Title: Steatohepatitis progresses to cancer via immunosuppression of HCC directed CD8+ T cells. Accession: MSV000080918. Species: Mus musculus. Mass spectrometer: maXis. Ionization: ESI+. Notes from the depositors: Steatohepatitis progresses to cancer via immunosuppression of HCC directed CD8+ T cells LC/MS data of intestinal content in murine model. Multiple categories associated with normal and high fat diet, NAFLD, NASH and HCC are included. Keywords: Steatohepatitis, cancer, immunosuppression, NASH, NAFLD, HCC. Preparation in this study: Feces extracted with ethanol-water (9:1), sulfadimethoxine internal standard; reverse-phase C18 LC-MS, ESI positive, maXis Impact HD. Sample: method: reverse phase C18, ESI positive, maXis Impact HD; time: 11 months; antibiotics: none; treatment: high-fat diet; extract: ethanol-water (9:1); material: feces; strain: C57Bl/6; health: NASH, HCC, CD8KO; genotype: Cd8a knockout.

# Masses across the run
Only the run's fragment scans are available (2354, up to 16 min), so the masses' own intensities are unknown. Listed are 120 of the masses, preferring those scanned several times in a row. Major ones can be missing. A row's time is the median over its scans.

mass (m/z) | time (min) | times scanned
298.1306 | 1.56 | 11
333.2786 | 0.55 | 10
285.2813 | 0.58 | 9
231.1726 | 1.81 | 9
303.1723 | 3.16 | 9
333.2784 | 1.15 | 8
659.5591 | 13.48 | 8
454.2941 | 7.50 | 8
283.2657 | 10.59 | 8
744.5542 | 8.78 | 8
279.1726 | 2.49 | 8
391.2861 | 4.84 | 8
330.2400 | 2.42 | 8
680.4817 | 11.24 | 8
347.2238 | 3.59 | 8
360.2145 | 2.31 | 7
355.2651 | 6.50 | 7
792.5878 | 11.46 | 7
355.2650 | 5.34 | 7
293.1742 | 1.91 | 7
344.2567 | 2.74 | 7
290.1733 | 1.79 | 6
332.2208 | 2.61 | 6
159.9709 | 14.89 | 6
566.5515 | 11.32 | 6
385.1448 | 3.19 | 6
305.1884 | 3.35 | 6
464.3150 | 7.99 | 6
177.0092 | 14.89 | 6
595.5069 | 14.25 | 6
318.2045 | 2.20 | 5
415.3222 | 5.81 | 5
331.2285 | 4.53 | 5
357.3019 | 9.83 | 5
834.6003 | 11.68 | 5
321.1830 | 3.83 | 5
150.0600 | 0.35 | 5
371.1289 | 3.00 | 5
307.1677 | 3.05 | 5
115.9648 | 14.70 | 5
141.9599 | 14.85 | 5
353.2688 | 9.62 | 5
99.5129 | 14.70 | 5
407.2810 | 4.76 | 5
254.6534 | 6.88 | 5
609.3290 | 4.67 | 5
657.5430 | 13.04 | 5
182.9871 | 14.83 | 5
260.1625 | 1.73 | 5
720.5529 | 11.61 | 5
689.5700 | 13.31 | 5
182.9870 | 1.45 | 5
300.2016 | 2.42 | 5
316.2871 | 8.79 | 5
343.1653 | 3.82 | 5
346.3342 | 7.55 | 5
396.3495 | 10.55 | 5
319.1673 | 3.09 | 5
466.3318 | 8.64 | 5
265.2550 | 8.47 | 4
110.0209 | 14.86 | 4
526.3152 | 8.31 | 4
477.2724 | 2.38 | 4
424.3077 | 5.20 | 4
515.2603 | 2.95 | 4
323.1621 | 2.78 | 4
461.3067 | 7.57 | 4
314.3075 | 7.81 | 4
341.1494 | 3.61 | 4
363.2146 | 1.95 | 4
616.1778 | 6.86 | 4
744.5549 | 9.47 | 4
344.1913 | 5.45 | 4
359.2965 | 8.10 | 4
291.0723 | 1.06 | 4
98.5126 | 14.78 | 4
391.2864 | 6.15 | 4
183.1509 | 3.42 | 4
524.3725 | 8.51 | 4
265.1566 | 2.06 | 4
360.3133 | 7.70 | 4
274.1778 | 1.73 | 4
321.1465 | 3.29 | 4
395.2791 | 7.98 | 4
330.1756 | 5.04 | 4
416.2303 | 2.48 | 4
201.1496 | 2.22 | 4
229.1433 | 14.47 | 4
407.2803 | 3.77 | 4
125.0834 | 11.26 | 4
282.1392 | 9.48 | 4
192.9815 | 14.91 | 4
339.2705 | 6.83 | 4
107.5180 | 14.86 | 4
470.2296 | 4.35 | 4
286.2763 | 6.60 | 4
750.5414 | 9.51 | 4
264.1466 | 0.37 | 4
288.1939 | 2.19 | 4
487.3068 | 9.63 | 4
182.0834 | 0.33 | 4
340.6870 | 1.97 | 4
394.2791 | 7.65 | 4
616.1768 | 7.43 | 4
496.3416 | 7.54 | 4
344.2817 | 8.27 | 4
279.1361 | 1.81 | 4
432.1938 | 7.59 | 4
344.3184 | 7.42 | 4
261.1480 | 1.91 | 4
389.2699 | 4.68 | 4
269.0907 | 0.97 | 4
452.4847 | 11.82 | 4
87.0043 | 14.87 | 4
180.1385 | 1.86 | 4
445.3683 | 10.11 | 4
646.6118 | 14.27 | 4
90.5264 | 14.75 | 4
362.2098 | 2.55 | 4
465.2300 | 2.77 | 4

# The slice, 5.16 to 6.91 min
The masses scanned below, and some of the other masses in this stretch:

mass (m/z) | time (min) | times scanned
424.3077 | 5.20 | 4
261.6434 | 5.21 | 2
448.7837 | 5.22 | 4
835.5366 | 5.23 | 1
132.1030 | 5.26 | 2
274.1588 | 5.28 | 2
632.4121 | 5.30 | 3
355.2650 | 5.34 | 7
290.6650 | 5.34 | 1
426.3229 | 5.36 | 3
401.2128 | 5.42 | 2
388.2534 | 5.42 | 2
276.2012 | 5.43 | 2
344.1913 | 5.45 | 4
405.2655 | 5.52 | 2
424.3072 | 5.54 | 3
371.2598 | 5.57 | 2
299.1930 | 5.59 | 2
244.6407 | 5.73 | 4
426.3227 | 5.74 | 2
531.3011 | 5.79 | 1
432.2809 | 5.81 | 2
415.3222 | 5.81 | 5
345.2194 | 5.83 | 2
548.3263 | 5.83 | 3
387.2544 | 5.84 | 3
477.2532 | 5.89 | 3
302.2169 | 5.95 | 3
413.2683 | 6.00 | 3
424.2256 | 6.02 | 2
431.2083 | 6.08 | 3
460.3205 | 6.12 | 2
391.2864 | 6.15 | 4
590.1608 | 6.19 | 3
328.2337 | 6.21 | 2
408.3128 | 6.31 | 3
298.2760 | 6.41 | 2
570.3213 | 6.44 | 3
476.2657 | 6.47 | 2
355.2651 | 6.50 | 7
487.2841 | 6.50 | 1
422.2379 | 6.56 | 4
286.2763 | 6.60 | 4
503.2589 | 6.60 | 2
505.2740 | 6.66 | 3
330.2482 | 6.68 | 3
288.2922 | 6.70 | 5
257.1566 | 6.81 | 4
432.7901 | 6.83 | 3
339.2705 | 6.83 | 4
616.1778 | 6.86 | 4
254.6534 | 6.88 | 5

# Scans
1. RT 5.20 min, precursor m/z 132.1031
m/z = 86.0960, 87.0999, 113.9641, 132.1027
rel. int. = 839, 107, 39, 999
C6H14NO2+; most likely C6H13NO2 as [M+H]+. No structure assigned. Class: Carboxylic acids and derivatives.
Ranked candidates for C6H13NO2 [M+H]+: Leucine, CC(C)CC(N)C(=O)O, p=0.25 | Isoleucine, CCC(C)C(N)C(=O)O, p=0.08 | something else, p=0.67
Peaks: 132.1027 C6H14NO2+ (precursor) | 86.0960 C5H12N+ loss of CH2O2

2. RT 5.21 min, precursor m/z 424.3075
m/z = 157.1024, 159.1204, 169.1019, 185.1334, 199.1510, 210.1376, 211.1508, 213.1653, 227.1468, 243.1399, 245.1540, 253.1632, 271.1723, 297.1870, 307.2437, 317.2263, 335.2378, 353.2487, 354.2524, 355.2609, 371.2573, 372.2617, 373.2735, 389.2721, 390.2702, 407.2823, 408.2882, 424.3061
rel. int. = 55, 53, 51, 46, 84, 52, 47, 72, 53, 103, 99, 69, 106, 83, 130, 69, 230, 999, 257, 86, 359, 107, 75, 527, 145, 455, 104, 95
Likely 3-alpha-7-beta-12-keto, CC(CCC(=O)O)C1CCC2C3C(O)CC4CC(O)CCC4(C)C3CC(=O)C12C or a close isomer (C24H38O5, [M+NH4]+). Class: Steroids and steroid derivatives.
Ranked candidates for C24H38O5 [M+NH4]+: 3-alpha-7-beta-12-keto, CC(CCC(=O)O)C1CCC2C3C(O)CC4CC(O)CCC4(C)C3CC(=O)C12C, p=0.49 | 3alpha,12beta-Dihydroxy-11-oxo-5beta-cholan-24-oic Acid, CC(CCC(=O)O)C1CCC2C3CCC4CC(O)CCC4(C)C3C(=O)C(O)C12C, p=0.03 | something else, p=0.48
Peaks: 424.3061 C24H42NO5+ (precursor) | 407.2823 C24H39O5+ loss of NH3 | 389.2721 C24H37O4+ loss of H2O + NH3 | 371.2573 C24H35O3+ loss of 2 H2O + NH3 | 353.2487 C24H33O2+ | 335.2378 C24H31O+ | 307.2437 C23H31+ | 213.1653 C16H21+ | 185.1334 C14H17+ | 169.1019 C13H13+ | 157.1024 C12H13+

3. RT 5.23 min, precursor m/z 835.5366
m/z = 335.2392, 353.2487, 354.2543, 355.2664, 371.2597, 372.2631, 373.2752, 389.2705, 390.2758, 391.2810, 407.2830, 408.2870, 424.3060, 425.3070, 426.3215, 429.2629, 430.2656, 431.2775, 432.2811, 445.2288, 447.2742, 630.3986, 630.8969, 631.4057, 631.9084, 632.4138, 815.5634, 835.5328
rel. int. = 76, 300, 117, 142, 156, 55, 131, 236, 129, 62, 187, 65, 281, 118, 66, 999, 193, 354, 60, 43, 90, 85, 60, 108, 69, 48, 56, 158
Comes out with scan 2, and the two masses fit one molecule, C24H38O5, as [M+NH4]+ there and [2M+Na]+ here. So this ion is probably C48H76NaO10+.
Peaks: 407.2830 C24H39O5+ | 389.2705 C24H37O4+ | 371.2597 C24H35O3+ | 355.2664 C24H35O2+

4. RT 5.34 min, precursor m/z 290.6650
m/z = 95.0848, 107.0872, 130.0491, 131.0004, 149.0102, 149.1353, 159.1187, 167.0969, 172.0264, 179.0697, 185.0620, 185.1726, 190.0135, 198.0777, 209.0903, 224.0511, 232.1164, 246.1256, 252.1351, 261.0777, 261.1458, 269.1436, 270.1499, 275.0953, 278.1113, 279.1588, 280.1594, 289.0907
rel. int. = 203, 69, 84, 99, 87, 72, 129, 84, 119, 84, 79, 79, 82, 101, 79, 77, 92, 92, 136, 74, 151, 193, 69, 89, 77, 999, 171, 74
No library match. No formula scored well.

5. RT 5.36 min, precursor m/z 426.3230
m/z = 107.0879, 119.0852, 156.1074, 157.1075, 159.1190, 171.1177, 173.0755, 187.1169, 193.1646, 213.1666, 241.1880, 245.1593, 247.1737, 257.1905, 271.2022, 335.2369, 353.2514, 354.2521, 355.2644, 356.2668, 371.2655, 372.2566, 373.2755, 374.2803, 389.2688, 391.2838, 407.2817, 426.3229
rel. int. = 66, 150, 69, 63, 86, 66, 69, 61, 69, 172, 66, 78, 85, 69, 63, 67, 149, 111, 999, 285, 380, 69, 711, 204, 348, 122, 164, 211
Composition C24H44NO5+; not identified further.
Peaks: 426.3229 C24H44NO5+ (precursor) | 391.2838 C24H39O4+ loss of H2O + NH3 | 373.2755 C24H37O3+ loss of 2 H2O + NH3 | 355.2644 C24H35O2+ | 171.1177 C13H15+ | 119.0852 C9H11+

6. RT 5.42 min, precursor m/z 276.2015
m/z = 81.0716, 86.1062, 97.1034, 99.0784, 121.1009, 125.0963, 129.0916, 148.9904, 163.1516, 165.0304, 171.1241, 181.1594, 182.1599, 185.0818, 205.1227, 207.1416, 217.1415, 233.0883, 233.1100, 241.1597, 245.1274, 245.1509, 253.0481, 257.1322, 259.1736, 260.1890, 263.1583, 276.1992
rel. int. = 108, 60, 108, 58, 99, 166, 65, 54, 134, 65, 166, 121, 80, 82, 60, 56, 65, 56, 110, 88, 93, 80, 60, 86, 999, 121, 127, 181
Tentative composition C14H30NO2S+. This scan alone may not settle the call.
Peaks: 276.1992 C14H30NO2S+ (precursor) | 259.1736 C14H27O2S+ loss of NH3 | 241.1597 C14H25OS+ loss of H2O + NH3 | 207.1416 C10H23O2S+ loss of C4H7N | 181.1594 C12H21O+ | 129.0916 C7H13O2+ | 125.0963 C8H13O+ | 121.1009 C9H13+ | 81.0716 C6H9+

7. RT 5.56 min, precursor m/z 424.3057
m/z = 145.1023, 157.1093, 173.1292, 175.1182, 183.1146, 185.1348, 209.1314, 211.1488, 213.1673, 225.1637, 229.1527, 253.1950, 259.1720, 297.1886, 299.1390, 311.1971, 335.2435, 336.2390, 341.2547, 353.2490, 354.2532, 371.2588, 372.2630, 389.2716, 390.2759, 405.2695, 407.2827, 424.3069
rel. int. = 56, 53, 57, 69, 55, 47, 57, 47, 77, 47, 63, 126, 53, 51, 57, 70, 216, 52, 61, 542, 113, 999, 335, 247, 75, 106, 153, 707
Composition C24H42NO5+; not identified further.
Peaks: 424.3069 C24H42NO5+ (precursor) | 407.2827 C24H39O5+ loss of NH3 | 389.2716 C24H37O4+ loss of H2O + NH3 | 371.2588 C24H35O3+ loss of 2 H2O + NH3 | 353.2490 C24H33O2+ | 311.1971 C21H27O2+ | 225.1637 C17H21+ | 211.1488 C16H19+ | 209.1314 C16H17+ | 145.1023 C11H13+

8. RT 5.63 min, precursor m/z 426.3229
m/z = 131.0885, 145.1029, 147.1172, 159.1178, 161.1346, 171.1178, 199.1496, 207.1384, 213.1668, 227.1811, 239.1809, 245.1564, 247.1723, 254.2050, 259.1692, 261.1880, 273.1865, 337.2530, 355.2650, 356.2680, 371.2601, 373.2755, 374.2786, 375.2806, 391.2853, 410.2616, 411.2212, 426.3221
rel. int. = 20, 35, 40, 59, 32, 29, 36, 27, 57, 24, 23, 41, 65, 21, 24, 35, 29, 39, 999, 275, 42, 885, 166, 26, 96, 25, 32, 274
Putatively cholic acid (C24H40O5, [M+NH4]+): CC(CCC(=O)O)C1CCC2C3C(O)CC4CC(O)CCC4(C)C3CC(O)C12C.
Peaks: 426.3221 C24H44NO5+ (precursor) | 391.2853 C24H39O4+ loss of H2O + NH3 | 373.2755 C24H37O3+ loss of 2 H2O + NH3 | 355.2650 C24H35O2+ | 337.2530 C24H33O+ | 227.1811 C17H23+ | 199.1496 C15H19+ | 171.1178 C13H15+ | 159.1178 C12H15+ | 147.1172 C11H15+

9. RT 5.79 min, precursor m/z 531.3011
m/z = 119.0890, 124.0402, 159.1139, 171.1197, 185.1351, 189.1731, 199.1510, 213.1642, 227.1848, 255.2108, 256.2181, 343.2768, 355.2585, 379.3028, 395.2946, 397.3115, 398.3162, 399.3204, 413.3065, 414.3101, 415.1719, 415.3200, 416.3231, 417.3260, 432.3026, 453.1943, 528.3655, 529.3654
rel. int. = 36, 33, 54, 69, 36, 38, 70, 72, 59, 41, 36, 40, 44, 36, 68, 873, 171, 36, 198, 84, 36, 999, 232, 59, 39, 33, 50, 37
Composition C27H47O8S+; not identified further.
Ranked candidates: 5beta-scymnol sulfate, CC(CCC(O)C(CO)COS(=O)(=O)O)C1CCC2C3C(O)CC4CC(O)CCC4(C)C3CC(O)C12C as [M+H-H2O]+, p=0.19 | CC(CCCC(C)C1CCC2C3C(O)CC4CC(OS(=O)(=O)O)CCC4(C)C3CC(O)C12C)C(=O)O as [M+H]+ (in silico), p=0.03 | something else, p=0.78
Peaks: 415.3200 C24H47O3S+ | 413.3065 C24H45O3S+ | 397.3115 C24H45O2S+ | 395.2946 C24H43O2S+ | 255.2108 C19H27+ | 227.1848 C14H27S+ | 213.1642 C16H21+ | 199.1510 C12H23S+ | 171.1197 C10H19S+

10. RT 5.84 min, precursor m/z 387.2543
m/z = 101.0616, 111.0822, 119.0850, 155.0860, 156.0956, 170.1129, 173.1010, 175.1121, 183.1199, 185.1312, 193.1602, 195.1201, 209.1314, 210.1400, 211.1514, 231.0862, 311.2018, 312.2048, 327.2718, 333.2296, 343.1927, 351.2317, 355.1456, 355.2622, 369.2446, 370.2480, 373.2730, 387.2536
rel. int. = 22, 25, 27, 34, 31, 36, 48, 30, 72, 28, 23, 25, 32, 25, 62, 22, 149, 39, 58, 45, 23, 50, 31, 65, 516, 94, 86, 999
Composition C24H35O4+; not identified further.
Peaks: 387.2536 C24H35O4+ (precursor) | 369.2446 C24H33O3+ loss of H2O | 351.2317 C24H31O2+ loss of 2 H2O | 343.1927 C21H27O4+ loss of C3H8 | 311.2018 C21H27O2+ loss of C3H8O2 | 209.1314 C16H17+ | 193.1602 C13H21O+ | 185.1312 C14H17+ | 175.1121 C12H15O+ | 155.0860 C12H11+ | 119.0850 C9H11+

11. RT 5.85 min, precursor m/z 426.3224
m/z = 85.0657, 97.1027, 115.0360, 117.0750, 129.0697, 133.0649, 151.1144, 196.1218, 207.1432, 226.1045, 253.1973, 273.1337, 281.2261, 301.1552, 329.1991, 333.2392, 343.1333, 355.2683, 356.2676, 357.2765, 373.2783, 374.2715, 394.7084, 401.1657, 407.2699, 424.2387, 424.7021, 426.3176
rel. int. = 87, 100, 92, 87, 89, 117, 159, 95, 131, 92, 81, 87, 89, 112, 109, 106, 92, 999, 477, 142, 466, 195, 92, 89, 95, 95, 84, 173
Composition C24H44NO5+; not identified further.
Peaks: 426.3176 C24H44NO5+ (precursor) | 374.2715 C23H36NO3+ | 333.2392 C21H33O3+ | 281.2261 C21H29+ | 133.0649 C9H9O+ | 129.0697 C10H9+ | 97.1027 C7H13+ | 85.0657 C5H9O+

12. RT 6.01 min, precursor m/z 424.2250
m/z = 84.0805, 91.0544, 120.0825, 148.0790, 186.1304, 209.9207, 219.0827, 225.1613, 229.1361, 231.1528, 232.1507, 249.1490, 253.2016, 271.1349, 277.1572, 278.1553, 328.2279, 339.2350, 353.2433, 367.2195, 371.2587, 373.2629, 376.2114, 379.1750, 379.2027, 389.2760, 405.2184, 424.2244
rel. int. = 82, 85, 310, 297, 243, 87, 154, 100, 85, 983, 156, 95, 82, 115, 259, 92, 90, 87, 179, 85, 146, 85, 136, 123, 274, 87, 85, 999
Tentative composition C24H30N3O4+. This scan alone may not settle the call. Much of the strong signal is not assigned to this ion.

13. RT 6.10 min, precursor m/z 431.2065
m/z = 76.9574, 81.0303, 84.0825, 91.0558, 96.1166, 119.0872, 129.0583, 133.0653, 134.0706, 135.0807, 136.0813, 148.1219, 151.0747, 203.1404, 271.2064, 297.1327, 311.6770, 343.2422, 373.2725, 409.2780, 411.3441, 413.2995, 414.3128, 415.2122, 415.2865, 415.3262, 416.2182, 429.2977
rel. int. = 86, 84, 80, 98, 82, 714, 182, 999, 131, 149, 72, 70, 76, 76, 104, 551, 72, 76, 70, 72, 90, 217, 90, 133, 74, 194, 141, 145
Tentative composition C24H31O7+.
Peaks: 297.1327 C15H21O6+ | 271.2064 C19H27O+ | 151.0747 C9H11O2+ | 135.0807 C9H11O+ | 133.0653 C9H9O+ | 119.0872 C9H11+ | 91.0558 C7H7+

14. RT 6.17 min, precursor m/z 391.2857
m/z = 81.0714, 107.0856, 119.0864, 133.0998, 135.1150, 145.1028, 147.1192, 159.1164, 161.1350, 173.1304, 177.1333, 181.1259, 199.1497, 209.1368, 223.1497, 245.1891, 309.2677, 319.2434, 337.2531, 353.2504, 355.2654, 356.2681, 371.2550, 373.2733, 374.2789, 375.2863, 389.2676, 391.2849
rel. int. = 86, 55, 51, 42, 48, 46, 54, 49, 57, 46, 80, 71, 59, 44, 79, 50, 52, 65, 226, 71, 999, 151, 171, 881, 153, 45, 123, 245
Tentative: cholic acid (C24H40O5, [M+H-H2O]+), CC(CCC(=O)O)C1CCC2C3C(O)CC4CC(O)CCC4(C)C3CC(O)C12C, or a close isomer.
Peaks: 391.2849 C24H39O4+ (precursor) | 373.2733 C24H37O3+ loss of H2O | 355.2654 C24H35O2+ loss of 2 H2O | 337.2531 C24H33O+ loss of 3 H2O | 319.2434 C24H31+ | 199.1497 C15H19+ | 159.1164 C12H15+ | 145.1028 C11H13+ | 135.1150 C10H15+ | 133.0998 C10H13+ | 119.0864 C9H11+ | 107.0856 C8H11+ | 81.0714 C6H9+

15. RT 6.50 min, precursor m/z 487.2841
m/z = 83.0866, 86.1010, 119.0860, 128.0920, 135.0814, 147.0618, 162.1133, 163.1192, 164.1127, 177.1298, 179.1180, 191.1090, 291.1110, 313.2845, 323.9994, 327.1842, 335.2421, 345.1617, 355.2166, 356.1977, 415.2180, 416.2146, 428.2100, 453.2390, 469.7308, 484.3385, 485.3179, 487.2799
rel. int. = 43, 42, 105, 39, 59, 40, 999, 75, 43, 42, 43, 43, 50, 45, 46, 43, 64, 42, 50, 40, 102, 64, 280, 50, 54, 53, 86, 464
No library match. No formula scored well. Losses from the precursor: C3H9N to 428.2100. Low-mass fragments fit 119.0860 C9H11+.

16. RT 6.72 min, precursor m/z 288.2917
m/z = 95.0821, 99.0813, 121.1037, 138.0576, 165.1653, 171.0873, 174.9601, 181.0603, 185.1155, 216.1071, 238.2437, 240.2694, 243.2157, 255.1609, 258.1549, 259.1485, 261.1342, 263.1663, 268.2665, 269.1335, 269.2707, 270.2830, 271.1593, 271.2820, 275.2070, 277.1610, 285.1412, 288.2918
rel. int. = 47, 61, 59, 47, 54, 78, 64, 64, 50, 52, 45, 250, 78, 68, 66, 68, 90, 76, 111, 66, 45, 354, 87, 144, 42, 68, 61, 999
Composition C17H38NO2+; not identified further. This scan alone may not settle the call.

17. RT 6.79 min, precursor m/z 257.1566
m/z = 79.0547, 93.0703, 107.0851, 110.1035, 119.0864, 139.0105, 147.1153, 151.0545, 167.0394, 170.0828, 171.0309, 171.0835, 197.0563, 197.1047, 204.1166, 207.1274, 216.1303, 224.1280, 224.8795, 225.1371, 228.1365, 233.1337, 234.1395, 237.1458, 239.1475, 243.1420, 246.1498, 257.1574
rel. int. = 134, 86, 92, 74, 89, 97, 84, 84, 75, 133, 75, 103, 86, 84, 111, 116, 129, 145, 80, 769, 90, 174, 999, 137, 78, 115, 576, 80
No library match. No formula scored well. Low-mass fragments fit 93.0703 C7H9+, 79.0547 C6H7+.

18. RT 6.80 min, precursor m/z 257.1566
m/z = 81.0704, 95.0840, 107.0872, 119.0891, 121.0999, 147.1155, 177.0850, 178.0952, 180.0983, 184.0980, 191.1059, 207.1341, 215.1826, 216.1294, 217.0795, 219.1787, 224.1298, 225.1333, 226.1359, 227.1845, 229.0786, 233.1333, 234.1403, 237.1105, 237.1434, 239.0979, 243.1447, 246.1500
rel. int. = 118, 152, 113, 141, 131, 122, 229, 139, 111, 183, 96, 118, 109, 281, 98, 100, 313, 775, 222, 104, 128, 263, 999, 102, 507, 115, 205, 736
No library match. No formula scored well. Low-mass fragments fit 107.0872 C8H11+, 81.0704 C6H9+.

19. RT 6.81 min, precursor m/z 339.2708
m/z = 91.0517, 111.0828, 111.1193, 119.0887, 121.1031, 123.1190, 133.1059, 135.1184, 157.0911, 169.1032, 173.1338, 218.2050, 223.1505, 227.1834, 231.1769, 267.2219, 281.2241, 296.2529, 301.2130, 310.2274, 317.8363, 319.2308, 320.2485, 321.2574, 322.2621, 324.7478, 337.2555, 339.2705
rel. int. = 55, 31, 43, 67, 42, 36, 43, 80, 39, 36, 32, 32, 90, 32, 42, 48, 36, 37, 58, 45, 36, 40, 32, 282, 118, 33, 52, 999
Tentative composition C24H35O+. This scan alone may not settle the call.

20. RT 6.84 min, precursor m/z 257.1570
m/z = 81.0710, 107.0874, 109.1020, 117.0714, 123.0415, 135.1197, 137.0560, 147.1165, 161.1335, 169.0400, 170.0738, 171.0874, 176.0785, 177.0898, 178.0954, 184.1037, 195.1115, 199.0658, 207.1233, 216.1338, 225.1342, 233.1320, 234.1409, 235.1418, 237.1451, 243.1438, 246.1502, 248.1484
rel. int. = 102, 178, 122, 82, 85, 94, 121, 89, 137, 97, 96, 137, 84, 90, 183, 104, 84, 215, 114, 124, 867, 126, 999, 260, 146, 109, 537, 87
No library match. No formula scored well. Low-mass fragments fit 109.1020 C8H13+, 81.0710 C6H9+.

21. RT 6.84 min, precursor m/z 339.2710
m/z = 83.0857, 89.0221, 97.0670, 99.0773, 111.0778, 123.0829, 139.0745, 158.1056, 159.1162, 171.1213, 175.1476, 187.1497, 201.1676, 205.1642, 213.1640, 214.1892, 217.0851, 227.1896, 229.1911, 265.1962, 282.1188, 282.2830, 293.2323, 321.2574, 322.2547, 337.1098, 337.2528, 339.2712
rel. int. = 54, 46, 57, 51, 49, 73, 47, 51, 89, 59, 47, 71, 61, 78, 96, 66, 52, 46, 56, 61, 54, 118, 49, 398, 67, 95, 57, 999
Tentative composition C24H35O+. This scan alone may not settle the call.

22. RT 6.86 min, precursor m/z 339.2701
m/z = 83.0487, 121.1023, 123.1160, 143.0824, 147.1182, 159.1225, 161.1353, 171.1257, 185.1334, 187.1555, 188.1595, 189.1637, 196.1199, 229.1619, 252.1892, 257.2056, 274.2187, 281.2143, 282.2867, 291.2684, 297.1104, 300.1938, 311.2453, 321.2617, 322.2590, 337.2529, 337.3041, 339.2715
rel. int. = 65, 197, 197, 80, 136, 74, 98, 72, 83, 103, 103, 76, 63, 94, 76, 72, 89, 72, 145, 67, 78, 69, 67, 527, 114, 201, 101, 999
Tentative composition C24H35O+. This scan alone may not settle the call.

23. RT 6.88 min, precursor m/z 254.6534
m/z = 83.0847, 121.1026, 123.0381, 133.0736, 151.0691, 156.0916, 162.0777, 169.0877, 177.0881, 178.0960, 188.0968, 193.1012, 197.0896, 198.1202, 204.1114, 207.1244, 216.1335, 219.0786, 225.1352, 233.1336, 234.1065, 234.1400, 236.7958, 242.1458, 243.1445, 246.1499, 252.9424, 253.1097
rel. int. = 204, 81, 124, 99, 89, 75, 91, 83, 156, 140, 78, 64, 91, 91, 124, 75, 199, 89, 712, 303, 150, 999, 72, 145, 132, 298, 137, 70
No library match. No formula scored well.

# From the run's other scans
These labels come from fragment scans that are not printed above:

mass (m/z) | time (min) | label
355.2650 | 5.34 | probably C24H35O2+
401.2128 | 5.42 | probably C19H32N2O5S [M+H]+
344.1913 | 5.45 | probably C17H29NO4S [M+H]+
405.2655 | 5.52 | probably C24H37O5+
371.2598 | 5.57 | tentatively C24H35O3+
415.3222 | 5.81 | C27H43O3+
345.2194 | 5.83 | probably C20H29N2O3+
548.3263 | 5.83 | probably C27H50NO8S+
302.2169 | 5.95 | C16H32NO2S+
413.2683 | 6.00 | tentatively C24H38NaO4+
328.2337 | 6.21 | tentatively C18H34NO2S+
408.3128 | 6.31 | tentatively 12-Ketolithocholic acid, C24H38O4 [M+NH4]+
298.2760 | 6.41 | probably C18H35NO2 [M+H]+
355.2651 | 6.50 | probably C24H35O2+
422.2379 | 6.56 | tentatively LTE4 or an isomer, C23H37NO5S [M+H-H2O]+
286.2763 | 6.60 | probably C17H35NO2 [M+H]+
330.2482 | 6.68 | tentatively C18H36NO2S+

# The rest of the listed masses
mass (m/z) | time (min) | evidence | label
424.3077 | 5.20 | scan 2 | likely 3-alpha-7-beta-12-keto or an isomer, C24H38O5 [M+NH4]+
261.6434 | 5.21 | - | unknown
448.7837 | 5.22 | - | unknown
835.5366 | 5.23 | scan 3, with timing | probably [2M+Na]+ of the molecule that gives 424.3077 (likely 3-alpha-7-beta-12-keto or an isomer)
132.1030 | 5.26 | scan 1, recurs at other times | probably C6H13NO2 [M+H]+ (perhaps background, or a peak's tail)
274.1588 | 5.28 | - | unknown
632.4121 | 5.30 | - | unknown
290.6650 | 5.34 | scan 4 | unknown
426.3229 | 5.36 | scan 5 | C24H44NO5+
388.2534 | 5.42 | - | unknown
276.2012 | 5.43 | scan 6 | tentatively C14H30NO2S+
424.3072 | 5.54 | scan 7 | C24H42NO5+
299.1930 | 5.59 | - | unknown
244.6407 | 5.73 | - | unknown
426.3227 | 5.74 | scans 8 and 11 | putatively cholic acid, C24H40O5 [M+NH4]+
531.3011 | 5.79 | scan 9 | C27H47O8S+
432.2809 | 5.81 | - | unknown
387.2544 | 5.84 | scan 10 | C24H35O4+
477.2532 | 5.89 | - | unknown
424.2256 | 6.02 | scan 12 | tentatively C24H30N3O4+ (the spectrum may be mixed)
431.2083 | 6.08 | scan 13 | tentatively C24H31O7+
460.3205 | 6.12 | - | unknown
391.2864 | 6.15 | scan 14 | tentatively cholic acid or an isomer, C24H40O5 [M+H-H2O]+
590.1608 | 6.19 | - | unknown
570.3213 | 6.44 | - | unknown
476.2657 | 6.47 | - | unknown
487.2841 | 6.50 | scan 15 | unknown
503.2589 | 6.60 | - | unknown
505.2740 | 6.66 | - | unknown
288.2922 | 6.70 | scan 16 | probably C17H38NO2+
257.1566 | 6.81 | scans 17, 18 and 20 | unknown
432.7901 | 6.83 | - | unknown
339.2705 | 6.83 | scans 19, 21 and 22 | tentatively C24H35O+
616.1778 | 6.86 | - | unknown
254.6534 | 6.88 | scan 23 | unknown

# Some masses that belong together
- At 5.20 min, 2 masses probably come from one molecule, likely 3-alpha-7-beta-12-keto or an isomer (C24H38O5): 424.3077 [M+NH4]+ and 835.5366 [2M+Na]+.